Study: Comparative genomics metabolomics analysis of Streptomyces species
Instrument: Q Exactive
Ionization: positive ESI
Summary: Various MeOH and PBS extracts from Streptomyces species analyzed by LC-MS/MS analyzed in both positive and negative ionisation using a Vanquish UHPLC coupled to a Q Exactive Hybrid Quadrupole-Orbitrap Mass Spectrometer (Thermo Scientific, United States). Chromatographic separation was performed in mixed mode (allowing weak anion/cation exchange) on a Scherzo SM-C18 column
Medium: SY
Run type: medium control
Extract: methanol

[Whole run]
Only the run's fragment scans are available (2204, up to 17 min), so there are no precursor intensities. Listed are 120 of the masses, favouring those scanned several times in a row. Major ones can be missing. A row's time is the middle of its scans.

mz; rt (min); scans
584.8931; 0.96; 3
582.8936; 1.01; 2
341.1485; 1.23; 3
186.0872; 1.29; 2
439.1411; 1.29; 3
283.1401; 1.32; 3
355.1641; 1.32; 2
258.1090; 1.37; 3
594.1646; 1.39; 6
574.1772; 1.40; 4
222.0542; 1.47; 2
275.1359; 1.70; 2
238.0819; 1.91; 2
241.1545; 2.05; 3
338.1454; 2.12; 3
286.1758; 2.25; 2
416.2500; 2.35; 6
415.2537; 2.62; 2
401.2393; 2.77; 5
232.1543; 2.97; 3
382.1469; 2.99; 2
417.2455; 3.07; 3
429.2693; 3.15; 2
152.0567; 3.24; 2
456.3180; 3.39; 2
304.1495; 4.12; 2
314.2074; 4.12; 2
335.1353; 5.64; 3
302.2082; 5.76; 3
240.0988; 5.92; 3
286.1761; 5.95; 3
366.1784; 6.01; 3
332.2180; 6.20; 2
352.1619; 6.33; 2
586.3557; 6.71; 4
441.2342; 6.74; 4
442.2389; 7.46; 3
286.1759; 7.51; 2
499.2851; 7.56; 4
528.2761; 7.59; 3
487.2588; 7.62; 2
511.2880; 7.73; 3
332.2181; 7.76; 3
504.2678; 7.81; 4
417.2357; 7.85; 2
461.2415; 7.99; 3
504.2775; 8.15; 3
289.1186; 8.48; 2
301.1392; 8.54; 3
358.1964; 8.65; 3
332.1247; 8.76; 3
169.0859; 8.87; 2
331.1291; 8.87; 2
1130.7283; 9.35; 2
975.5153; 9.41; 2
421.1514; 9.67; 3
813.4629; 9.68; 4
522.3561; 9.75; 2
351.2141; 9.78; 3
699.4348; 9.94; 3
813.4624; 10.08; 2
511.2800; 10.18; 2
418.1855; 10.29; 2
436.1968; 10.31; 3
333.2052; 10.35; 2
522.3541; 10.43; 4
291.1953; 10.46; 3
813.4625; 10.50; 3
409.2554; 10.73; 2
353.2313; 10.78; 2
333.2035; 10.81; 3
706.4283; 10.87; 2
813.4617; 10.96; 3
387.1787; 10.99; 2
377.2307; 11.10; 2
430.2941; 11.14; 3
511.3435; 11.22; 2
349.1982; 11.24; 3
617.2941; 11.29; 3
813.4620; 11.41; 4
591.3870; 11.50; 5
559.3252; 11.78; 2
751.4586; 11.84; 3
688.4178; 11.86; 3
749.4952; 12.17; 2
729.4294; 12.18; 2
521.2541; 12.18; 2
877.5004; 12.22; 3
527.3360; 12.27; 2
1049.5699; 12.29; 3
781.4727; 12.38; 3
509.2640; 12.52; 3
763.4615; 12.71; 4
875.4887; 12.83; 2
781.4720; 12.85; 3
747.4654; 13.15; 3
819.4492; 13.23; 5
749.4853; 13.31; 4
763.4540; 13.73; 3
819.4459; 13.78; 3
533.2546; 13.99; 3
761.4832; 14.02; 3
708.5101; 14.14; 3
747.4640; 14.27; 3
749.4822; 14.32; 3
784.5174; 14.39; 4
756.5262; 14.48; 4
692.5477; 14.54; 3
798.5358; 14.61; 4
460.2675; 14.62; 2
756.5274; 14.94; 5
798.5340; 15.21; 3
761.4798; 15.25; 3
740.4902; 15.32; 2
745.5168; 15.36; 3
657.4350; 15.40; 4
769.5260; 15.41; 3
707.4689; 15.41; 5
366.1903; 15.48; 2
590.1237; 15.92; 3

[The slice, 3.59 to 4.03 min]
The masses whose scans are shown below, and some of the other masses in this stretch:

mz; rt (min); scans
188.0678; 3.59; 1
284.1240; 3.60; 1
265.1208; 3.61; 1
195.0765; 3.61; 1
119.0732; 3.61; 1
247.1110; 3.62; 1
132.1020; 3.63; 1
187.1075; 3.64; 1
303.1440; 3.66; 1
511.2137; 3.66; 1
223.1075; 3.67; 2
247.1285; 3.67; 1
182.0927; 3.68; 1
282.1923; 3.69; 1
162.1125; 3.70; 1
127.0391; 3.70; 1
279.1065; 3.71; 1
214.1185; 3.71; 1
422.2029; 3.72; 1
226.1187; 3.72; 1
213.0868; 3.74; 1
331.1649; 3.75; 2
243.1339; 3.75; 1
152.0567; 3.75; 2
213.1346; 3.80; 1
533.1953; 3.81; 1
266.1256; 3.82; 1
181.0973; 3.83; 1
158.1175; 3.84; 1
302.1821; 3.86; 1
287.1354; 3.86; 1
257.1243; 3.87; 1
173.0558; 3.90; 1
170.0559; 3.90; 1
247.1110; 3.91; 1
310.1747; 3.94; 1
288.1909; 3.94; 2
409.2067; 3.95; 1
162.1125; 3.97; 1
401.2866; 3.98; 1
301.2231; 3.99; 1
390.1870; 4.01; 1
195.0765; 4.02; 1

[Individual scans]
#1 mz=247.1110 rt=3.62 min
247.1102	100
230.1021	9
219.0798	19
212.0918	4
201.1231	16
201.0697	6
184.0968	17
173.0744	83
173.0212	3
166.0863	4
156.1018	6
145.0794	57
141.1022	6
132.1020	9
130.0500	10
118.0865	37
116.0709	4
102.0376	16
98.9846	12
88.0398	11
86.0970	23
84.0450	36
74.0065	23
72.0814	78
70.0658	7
Ion formula probably C10H19N2O3S+.
Peaks:
- 247.1102 C10H19N2O3S+ precursor
- 219.0798 C8H15N2O3S+ (C2H4 lost)
- 201.1231 C9H17N2O3+ (CH2S lost)
- 201.0697 C8H13N2O2S+ (C2H6O lost)
- 184.0968 C9H14NO3+ (CH5NS lost)
- 173.0744 C7H13N2OS+ (C3H6O2 lost)
- 166.0863 C9H12NO2+
- 156.1018 C8H14NO2+ (C2H5NOS lost)
- 145.0794 C6H13N2S+
- 141.1022 C7H13N2O+
- 132.1020 C6H14NO2+
- 130.0500 C5H8NO3+
- 118.0865 C5H12NO2+
- 116.0709 C5H10NO2+
- 102.0376 C4H8NS+
- 88.0398 C3H6NO2+
- 86.0970 C5H12N+
- 84.0450 C4H6NO+
- 74.0065 C2H4NS+
- 72.0814 C4H10N+
- 70.0658 C4H8N+

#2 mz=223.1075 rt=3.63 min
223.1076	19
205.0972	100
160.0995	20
Ion formula C11H15N2O3+; adduct and structure open.
Peaks:
- 223.1076 C11H15N2O3+ precursor
- 205.0972 C11H13N2O2+ (H2O lost)
- 160.0995 C10H12N2+•

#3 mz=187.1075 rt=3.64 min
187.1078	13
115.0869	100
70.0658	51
[M+H]+ of C8H14N2O3, probably 2-hydroxy-N-(2-oxopiperidin-3-yl)propanamide, CC(O)C(=O)NC1CCCNC1=O.
Peaks:
- 187.1078 C8H15N2O3+ precursor
- 115.0869 C5H11N2O+ from *NC1CCCNC1=O
- 70.0658 C4H8N+
Possible structures for C8H14N2O3 [M+H]+ (probability):
- 0.77 2-hydroxy-N-(2-oxopiperidin-3-yl)propanamide, CC(O)C(=O)NC1CCCNC1=O
- 0.23 something else

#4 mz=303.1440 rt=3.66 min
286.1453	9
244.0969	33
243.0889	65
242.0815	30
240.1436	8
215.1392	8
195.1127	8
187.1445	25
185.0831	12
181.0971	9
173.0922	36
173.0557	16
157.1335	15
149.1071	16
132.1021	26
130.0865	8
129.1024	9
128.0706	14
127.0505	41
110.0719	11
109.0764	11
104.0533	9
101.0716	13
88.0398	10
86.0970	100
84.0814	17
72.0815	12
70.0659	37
Small ions: 173.0922 C7H13N2O3+, 157.1335 C8H17N2O+, 149.1071 C9H13N2+, 132.1021 C6H14NO2+, 130.0865 C6H12NO2+, 129.1024 C6H13N2O+, 128.0706 C6H10NO2+, 127.0505 C5H7N2O2+, 109.0764 C6H9N2+, 101.0716 C4H9N2O+, 88.0398 C3H6NO2+, 86.0970 C5H12N+, 84.0814 C5H10N+, 72.0815 C4H10N+, 70.0659 C4H8N+.

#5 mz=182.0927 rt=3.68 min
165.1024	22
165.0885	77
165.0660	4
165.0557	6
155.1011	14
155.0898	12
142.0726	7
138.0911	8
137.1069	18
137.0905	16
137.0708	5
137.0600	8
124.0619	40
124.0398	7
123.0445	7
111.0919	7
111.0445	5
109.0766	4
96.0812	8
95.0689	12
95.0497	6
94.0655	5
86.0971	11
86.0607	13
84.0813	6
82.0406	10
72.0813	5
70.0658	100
Ion formula probably C8H12N3O2+. This scan alone may not settle the call.

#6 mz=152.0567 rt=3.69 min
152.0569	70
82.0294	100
Ion formula C5H6N5O+; adduct and structure open.

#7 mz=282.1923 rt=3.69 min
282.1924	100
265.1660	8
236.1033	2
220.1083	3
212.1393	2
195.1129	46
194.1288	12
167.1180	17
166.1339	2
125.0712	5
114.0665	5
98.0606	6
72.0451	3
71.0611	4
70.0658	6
Likely formula C13H23N5O2 ([M+H]+, ion C13H24N5O2+).
Peaks:
- 282.1924 C13H24N5O2+ precursor
- 265.1660 C13H21N4O2+ (NH3 lost)
- 212.1393 C10H18N3O2+ (C3H6N2 lost)
- 195.1129 C10H15N2O2+ (C3H9N3 lost)
- 194.1288 C10H16N3O+ (C3H8N2O lost)
- 167.1180 C9H15N2O+
- 166.1339 C9H16N3+
- 125.0712 C6H9N2O+
- 114.0665 C4H8N3O+
- 98.0606 C5H8NO+
- 72.0451 C3H6NO+
- 71.0611 C3H7N2+
- 70.0658 C4H8N+

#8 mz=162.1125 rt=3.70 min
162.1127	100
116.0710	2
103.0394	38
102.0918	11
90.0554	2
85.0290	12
Ion formula C7H16NO3+; adduct and structure open.
Peaks:
- 162.1127 C7H16NO3+ precursor
- 116.0710 C5H10NO2+ (C2H6O lost)
- 103.0394 C4H7O3+ (C3H9N lost)
- 102.0918 C5H12NO+ (C2H4O2 lost)
- 90.0554 C3H8NO2+ (C4H8O lost)
- 85.0290 C4H5O2+

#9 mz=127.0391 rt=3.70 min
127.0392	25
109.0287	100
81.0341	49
Ion formula C6H7O3+; adduct and structure open.
Peaks:
- 127.0392 C6H7O3+ precursor
- 109.0287 C6H5O2+ (H2O lost)
- 81.0341 C5H5O+ (CH2O2 lost)

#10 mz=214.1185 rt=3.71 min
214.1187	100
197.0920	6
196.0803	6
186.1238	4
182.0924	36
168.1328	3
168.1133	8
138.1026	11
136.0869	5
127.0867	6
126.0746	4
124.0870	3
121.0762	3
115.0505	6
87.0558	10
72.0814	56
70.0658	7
Likely formula C9H15N3O3 ([M+H]+, ion C9H16N3O3+). Class: Carboxylic acids and derivatives.
Peaks:
- 214.1187 C9H16N3O3+ precursor
- 197.0920 C9H13N2O3+ (NH3 lost)
- 186.1238 C8H16N3O2+ (CO lost)
- 182.0924 C8H12N3O2+ (CH4O lost)
- 168.1133 C8H14N3O+ (CH2O2 lost)
- 138.1026 C7H12N3+ (C2H4O3 lost)
- 136.0869 C7H10N3+ (C2H6O3 lost)
- 127.0867 C6H11N2O+ (C3H5NO2 lost)
- 124.0870 C6H10N3+ (C3H6O3 lost)
- 121.0762 C7H9N2+ (C2H7NO3 lost)
- 115.0505 C4H7N2O2+ (C5H9NO lost)
- 87.0558 C3H7N2O+
- 72.0814 C4H10N+
- 70.0658 C4H8N+

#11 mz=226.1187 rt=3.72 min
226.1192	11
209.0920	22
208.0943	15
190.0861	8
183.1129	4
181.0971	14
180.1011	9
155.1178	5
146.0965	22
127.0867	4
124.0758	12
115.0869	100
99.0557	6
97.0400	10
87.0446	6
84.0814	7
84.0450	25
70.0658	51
Likely formula C10H15N3O3 ([M+H]+, ion C10H16N3O3+). Class: Carboxylic acids and derivatives. This scan alone may not settle the call.
Peaks:
- 226.1192 C10H16N3O3+ precursor
- 209.0920 C10H13N2O3+ (NH3 lost)
- 183.1129 C9H15N2O2+ (HNCO lost)
- 181.0971 C9H13N2O2+ (CH3NO lost)
- 155.1178 C8H15N2O+ (C2HNO2 lost)
- 127.0867 C6H11N2O+ (C4H5NO2 lost)
- 124.0758 C7H10NO+
- 115.0869 C5H11N2O+
- 99.0557 C4H7N2O+
- 97.0400 C4H5N2O+
- 87.0446 C4H7O2+
- 84.0814 C5H10N+
- 84.0450 C4H6NO+
- 70.0658 C4H8N+
Possible structures for C10H15N3O3 [M+H]+ (probability):
- 0.18 NC(=O)CCC1NC(=O)C2CCCN2C1=O (in silico)
- 0.04 NC(=O)C1CCC(=O)N2CCCC2C(=O)N1
- 0.03 NC(=O)C1CCCN1C(=O)C1CCC(=O)N1
- 0.75 something else

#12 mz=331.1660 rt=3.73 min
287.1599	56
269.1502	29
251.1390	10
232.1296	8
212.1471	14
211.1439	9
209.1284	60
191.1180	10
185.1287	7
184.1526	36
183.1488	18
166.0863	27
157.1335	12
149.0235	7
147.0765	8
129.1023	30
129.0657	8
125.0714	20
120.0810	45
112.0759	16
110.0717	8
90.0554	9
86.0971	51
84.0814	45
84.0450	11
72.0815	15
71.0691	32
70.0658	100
Small ions: 157.1335 C8H17N2O+, 147.0765 C5H11N2O3+, 129.1023 C6H13N2O+, 129.0657 C5H9N2O2+, 125.0714 C6H9N2O+, 120.0810 C8H10N+, 112.0759 C6H10NO+, 110.0717 C5H8N3+, 90.0554 C3H8NO2+, 86.0971 C5H12N+, 84.0814 C5H10N+, 84.0450 C4H6NO+, 72.0815 C4H10N+, 70.0658 C4H8N+.

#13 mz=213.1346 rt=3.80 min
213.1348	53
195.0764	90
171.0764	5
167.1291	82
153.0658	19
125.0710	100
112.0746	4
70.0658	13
Ion formula probably C9H17N4O2+.
Peaks:
- 213.1348 C9H17N4O2+ precursor
- 167.1291 C8H15N4+ (CH2O2 lost)
- 153.0658 C7H9N2O2+ (C2H8N2 lost)
- 125.0710 C6H9N2O+ (C3H8N2O lost)
- 70.0658 C4H8N+

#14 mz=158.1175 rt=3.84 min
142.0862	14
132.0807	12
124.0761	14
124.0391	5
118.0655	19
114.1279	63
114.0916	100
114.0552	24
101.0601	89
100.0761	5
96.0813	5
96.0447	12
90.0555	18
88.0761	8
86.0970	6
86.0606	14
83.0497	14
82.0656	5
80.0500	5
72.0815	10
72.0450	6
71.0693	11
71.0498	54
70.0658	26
Ion formula C8H16NO2+; adduct and structure open.
Peaks:
- 142.0862 C7H12NO2+ (CH4 lost)
- 124.0761 C7H10NO+
- 114.1279 C7H16N+ (CO2 lost)
- 114.0916 C6H12NO+ (C2H4O lost)
- 114.0552 C5H8NO2+ (C3H8 lost)
- 101.0601 C5H9O2+ (C3H7N lost)
- 100.0761 C5H10NO+ (C3H6O lost)
- 96.0813 C6H10N+ (C2H6O2 lost)
- 96.0447 C5H6NO+
- 90.0555 C3H8NO2+ (C5H8 lost)
- 88.0761 C4H10NO+ (C4H6O lost)
- 86.0970 C5H12N+ (C3H4O2 lost)
- 86.0606 C4H8NO+ (C4H8O lost)
- 83.0497 C5H7O+ (C3H9NO lost)
- 82.0656 C5H8N+ (C3H8O2 lost)
- 80.0500 C5H6N+
- 72.0815 C4H10N+ (C4H6O2 lost)
- 72.0450 C3H6NO+ (C5H10O lost)
- 71.0498 C4H7O+ (C4H9NO lost)
- 70.0658 C4H8N+ (C4H8O2 lost)

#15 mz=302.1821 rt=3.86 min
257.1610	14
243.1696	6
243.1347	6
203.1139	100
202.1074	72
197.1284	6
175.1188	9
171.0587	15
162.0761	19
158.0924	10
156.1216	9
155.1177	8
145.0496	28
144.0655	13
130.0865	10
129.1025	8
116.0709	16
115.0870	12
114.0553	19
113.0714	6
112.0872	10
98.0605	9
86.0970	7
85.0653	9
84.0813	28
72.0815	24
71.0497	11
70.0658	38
Likely formula C12H23N5O4 ([M+H]+, ion C12H24N5O4+).
Peaks:
- 257.1610 C11H21N4O3+ (CH3NO lost)
- 243.1347 C11H19N2O4+ (CH5N3 lost)
- 203.1139 C7H15N4O3+ (C5H9NO lost)
- 202.1074 C9H16NO4+
- 197.1284 C10H17N2O2+
- 175.1188 C6H15N4O2+
- 162.0761 C6H12NO4+
- 158.0924 C6H12N3O2+
- 155.1177 C8H15N2O+
- 145.0496 C6H9O4+
- 144.0655 C6H10NO3+
- 130.0865 C6H12NO2+
- 129.1025 C6H13N2O+
- 116.0709 C5H10NO2+
- 115.0870 C5H11N2O+
- 114.0553 C5H8NO2+
- 113.0714 C5H9N2O+
- 112.0872 C5H10N3+
- 98.0605 C5H8NO+
- 86.0970 C5H12N+
- 85.0653 C5H9O+
- 84.0813 C5H10N+
- 72.0815 C4H10N+
- 71.0497 C4H7O+
- 70.0658 C4H8N+

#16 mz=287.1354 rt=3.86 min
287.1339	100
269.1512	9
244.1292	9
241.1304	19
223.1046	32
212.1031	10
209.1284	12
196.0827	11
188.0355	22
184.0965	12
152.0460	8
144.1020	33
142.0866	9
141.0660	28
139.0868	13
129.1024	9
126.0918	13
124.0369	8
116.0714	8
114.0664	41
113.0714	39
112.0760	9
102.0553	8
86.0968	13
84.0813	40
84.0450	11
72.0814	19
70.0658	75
Ion formula probably C11H19N4O5+. The call may need more than this one scan.
Peaks:
- 287.1339 C11H19N4O5+ precursor
- 244.1292 C10H18N3O4+ (HNCO lost)
- 241.1304 C10H17N4O3+ (CH2O2 lost)
- 223.1046 C6H15N4O5+ (C5H4 lost)
- 212.1031 C9H14N3O3+ (C2H5NO2 lost)
- 184.0965 C9H14NO3+
- 152.0460 C6H6N3O2+
- 144.1020 C7H14NO2+
- 142.0866 C7H12NO2+
- 141.0660 C6H9N2O2+
- 139.0868 C7H11N2O+
- 129.1024 C6H13N2O+
- 126.0918 C7H12NO+
- 114.0664 C4H8N3O+
- 113.0714 C5H9N2O+
- 112.0760 C6H10NO+
- 102.0553 C4H8NO2+
- 86.0968 C5H12N+
- 84.0813 C5H10N+
- 84.0450 C4H6NO+
- 72.0814 C4H10N+
- 70.0658 C4H8N+

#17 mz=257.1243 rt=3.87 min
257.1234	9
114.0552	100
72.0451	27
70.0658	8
Ion formula probably C10H17N4O4+.
Peaks:
- 257.1234 C10H17N4O4+ precursor
- 114.0552 C5H8NO2+
- 72.0451 C3H6NO+
- 70.0658 C4H8N+

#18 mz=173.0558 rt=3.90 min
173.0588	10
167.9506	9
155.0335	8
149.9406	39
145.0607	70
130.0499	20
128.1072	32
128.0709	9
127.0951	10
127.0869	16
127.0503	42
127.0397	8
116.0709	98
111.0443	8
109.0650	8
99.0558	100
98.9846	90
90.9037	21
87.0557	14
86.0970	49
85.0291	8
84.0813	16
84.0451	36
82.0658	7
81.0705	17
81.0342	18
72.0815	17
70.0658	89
Ion formula C6H9N2O4+; adduct and structure open.

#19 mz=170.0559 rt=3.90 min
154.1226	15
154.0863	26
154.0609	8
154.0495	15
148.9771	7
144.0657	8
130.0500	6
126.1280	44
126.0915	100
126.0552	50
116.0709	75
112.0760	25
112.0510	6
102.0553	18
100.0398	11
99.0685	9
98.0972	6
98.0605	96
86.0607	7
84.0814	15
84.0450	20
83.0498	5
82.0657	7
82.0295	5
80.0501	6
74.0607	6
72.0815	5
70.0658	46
Ion formula probably C6H8N3O3+. Much of the strong signal is not assigned to this ion.

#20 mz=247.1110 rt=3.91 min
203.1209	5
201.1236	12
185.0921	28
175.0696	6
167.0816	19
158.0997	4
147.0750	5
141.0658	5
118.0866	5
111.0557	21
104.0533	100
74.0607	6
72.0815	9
Likely formula C10H18N2O3S ([M+H]+, ion C10H19N2O3S+).
Peaks:
- 203.1209 C9H19N2OS+ (CO2 lost)
- 201.1236 C9H17N2O3+ (CH2S lost)
- 185.0921 C8H13N2O3+ (C2H6S lost)
- 167.0816 C8H11N2O2+
- 158.0997 C8H16NS+ (C2H3NO3 lost)
- 141.0658 C6H9N2O2+
- 118.0866 C5H12NO2+
- 111.0557 C5H7N2O+
- 104.0533 C4H10NS+
- 74.0607 C3H8NO+
- 72.0815 C4H10N+

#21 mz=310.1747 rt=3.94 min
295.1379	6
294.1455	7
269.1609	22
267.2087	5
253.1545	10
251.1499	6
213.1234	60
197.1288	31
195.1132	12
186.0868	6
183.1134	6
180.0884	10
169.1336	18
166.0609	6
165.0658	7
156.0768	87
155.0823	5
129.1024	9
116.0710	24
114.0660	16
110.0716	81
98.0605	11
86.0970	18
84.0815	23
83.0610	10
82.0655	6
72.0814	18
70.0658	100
Small ions: 169.1336 C9H17N2O+, 156.0768 C6H10N3O2+, 155.0823 C7H11N2O2+, 129.1024 C6H13N2O+, 116.0710 C5H10NO2+, 114.0660 C4H8N3O+, 110.0716 C5H8N3+, 98.0605 C5H8NO+, 86.0970 C5H12N+, 84.0815 C5H10N+, 83.0610 C4H7N2+, 82.0655 C5H8N+, 72.0814 C4H10N+, 70.0658 C4H8N+.

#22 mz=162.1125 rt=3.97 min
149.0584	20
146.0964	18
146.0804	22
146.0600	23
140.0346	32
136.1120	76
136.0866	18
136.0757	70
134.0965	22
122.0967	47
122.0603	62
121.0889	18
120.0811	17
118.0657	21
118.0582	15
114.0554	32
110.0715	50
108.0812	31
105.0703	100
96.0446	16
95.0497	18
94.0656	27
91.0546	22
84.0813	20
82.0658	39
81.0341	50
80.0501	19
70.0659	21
Ion formula probably C7H16NO3+. Much of the strong signal is not assigned to this ion.

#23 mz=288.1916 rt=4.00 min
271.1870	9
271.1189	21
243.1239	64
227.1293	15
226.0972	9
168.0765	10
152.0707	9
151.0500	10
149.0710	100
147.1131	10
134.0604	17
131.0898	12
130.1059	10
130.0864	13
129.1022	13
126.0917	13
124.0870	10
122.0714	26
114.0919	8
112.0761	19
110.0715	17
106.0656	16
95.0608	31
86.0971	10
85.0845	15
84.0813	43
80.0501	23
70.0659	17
Likely formula C13H25N3O4 ([M+H]+, ion C13H26N3O4+). This scan alone may not settle the call.
Peaks:
- 152.0707 C8H10NO2+
- 151.0500 C7H7N2O2+
- 149.0710 C8H9N2O+
- 147.1131 C6H15N2O2+
- 134.0604 C8H8NO+
- 130.0864 C6H12NO2+
- 129.1022 C6H13N2O+
- 126.0917 C7H12NO+
- 124.0870 C6H10N3+
- 122.0714 C6H8N3+
- 114.0919 C6H12NO+
- 112.0761 C6H10NO+
- 110.0715 C5H8N3+
- 106.0656 C7H8N+
- 95.0608 C5H7N2+
- 86.0971 C5H12N+
- 84.0813 C5H10N+
- 80.0501 C5H6N+
- 70.0659 C4H8N+

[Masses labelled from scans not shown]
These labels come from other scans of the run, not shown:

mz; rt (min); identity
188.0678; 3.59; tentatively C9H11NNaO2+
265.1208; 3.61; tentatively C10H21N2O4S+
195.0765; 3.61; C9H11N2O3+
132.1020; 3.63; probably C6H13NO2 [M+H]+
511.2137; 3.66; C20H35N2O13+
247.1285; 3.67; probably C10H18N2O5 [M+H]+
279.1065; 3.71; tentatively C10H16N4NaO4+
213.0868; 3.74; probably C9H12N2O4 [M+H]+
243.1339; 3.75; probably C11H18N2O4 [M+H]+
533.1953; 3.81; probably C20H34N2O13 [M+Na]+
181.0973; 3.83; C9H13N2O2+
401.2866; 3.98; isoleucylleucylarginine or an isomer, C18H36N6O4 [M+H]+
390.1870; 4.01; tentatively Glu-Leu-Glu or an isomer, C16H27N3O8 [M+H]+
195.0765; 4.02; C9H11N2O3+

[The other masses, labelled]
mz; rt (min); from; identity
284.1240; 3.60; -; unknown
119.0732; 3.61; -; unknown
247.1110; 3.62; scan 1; tentatively C10H19N2O3S+
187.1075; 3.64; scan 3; likely 2-hydroxy-N-(2-oxopiperidin-3-yl)propanamide, C8H14N2O3 [M+H]+
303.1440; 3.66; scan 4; unknown
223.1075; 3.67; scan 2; C11H15N2O3+
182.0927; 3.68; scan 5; tentatively C8H12N3O2+
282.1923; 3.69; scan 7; probably C13H23N5O2 [M+H]+
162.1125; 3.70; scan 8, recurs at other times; C7H16NO3+ (perhaps background, or a peak's tail)
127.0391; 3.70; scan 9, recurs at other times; C6H7O3+ (perhaps background, or a peak's tail)
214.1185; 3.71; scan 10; probably C9H15N3O3 [M+H]+
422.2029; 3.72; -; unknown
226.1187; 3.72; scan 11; probably C10H15N3O3 [M+H]+
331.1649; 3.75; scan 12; unknown
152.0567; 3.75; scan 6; C5H6N5O+
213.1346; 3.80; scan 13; tentatively C9H17N4O2+
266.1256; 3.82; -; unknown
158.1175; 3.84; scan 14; C8H16NO2+
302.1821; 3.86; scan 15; probably C12H23N5O4 [M+H]+
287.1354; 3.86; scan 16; tentatively C11H19N4O5+
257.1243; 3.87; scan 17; tentatively C10H17N4O4+
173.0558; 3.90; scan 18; probably C6H9N2O4+
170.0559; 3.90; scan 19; tentatively C6H8N3O3+ (the spectrum may be mixed)
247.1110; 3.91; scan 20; probably C10H18N2O3S [M+H]+
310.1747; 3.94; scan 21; unknown
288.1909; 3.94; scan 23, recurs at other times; probably C13H25N3O4 [M+H]+ (perhaps background, or a peak's tail)
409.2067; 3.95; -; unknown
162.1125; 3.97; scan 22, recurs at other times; tentatively C7H16NO3+ (the spectrum may be mixed) (perhaps background, or a peak's tail)
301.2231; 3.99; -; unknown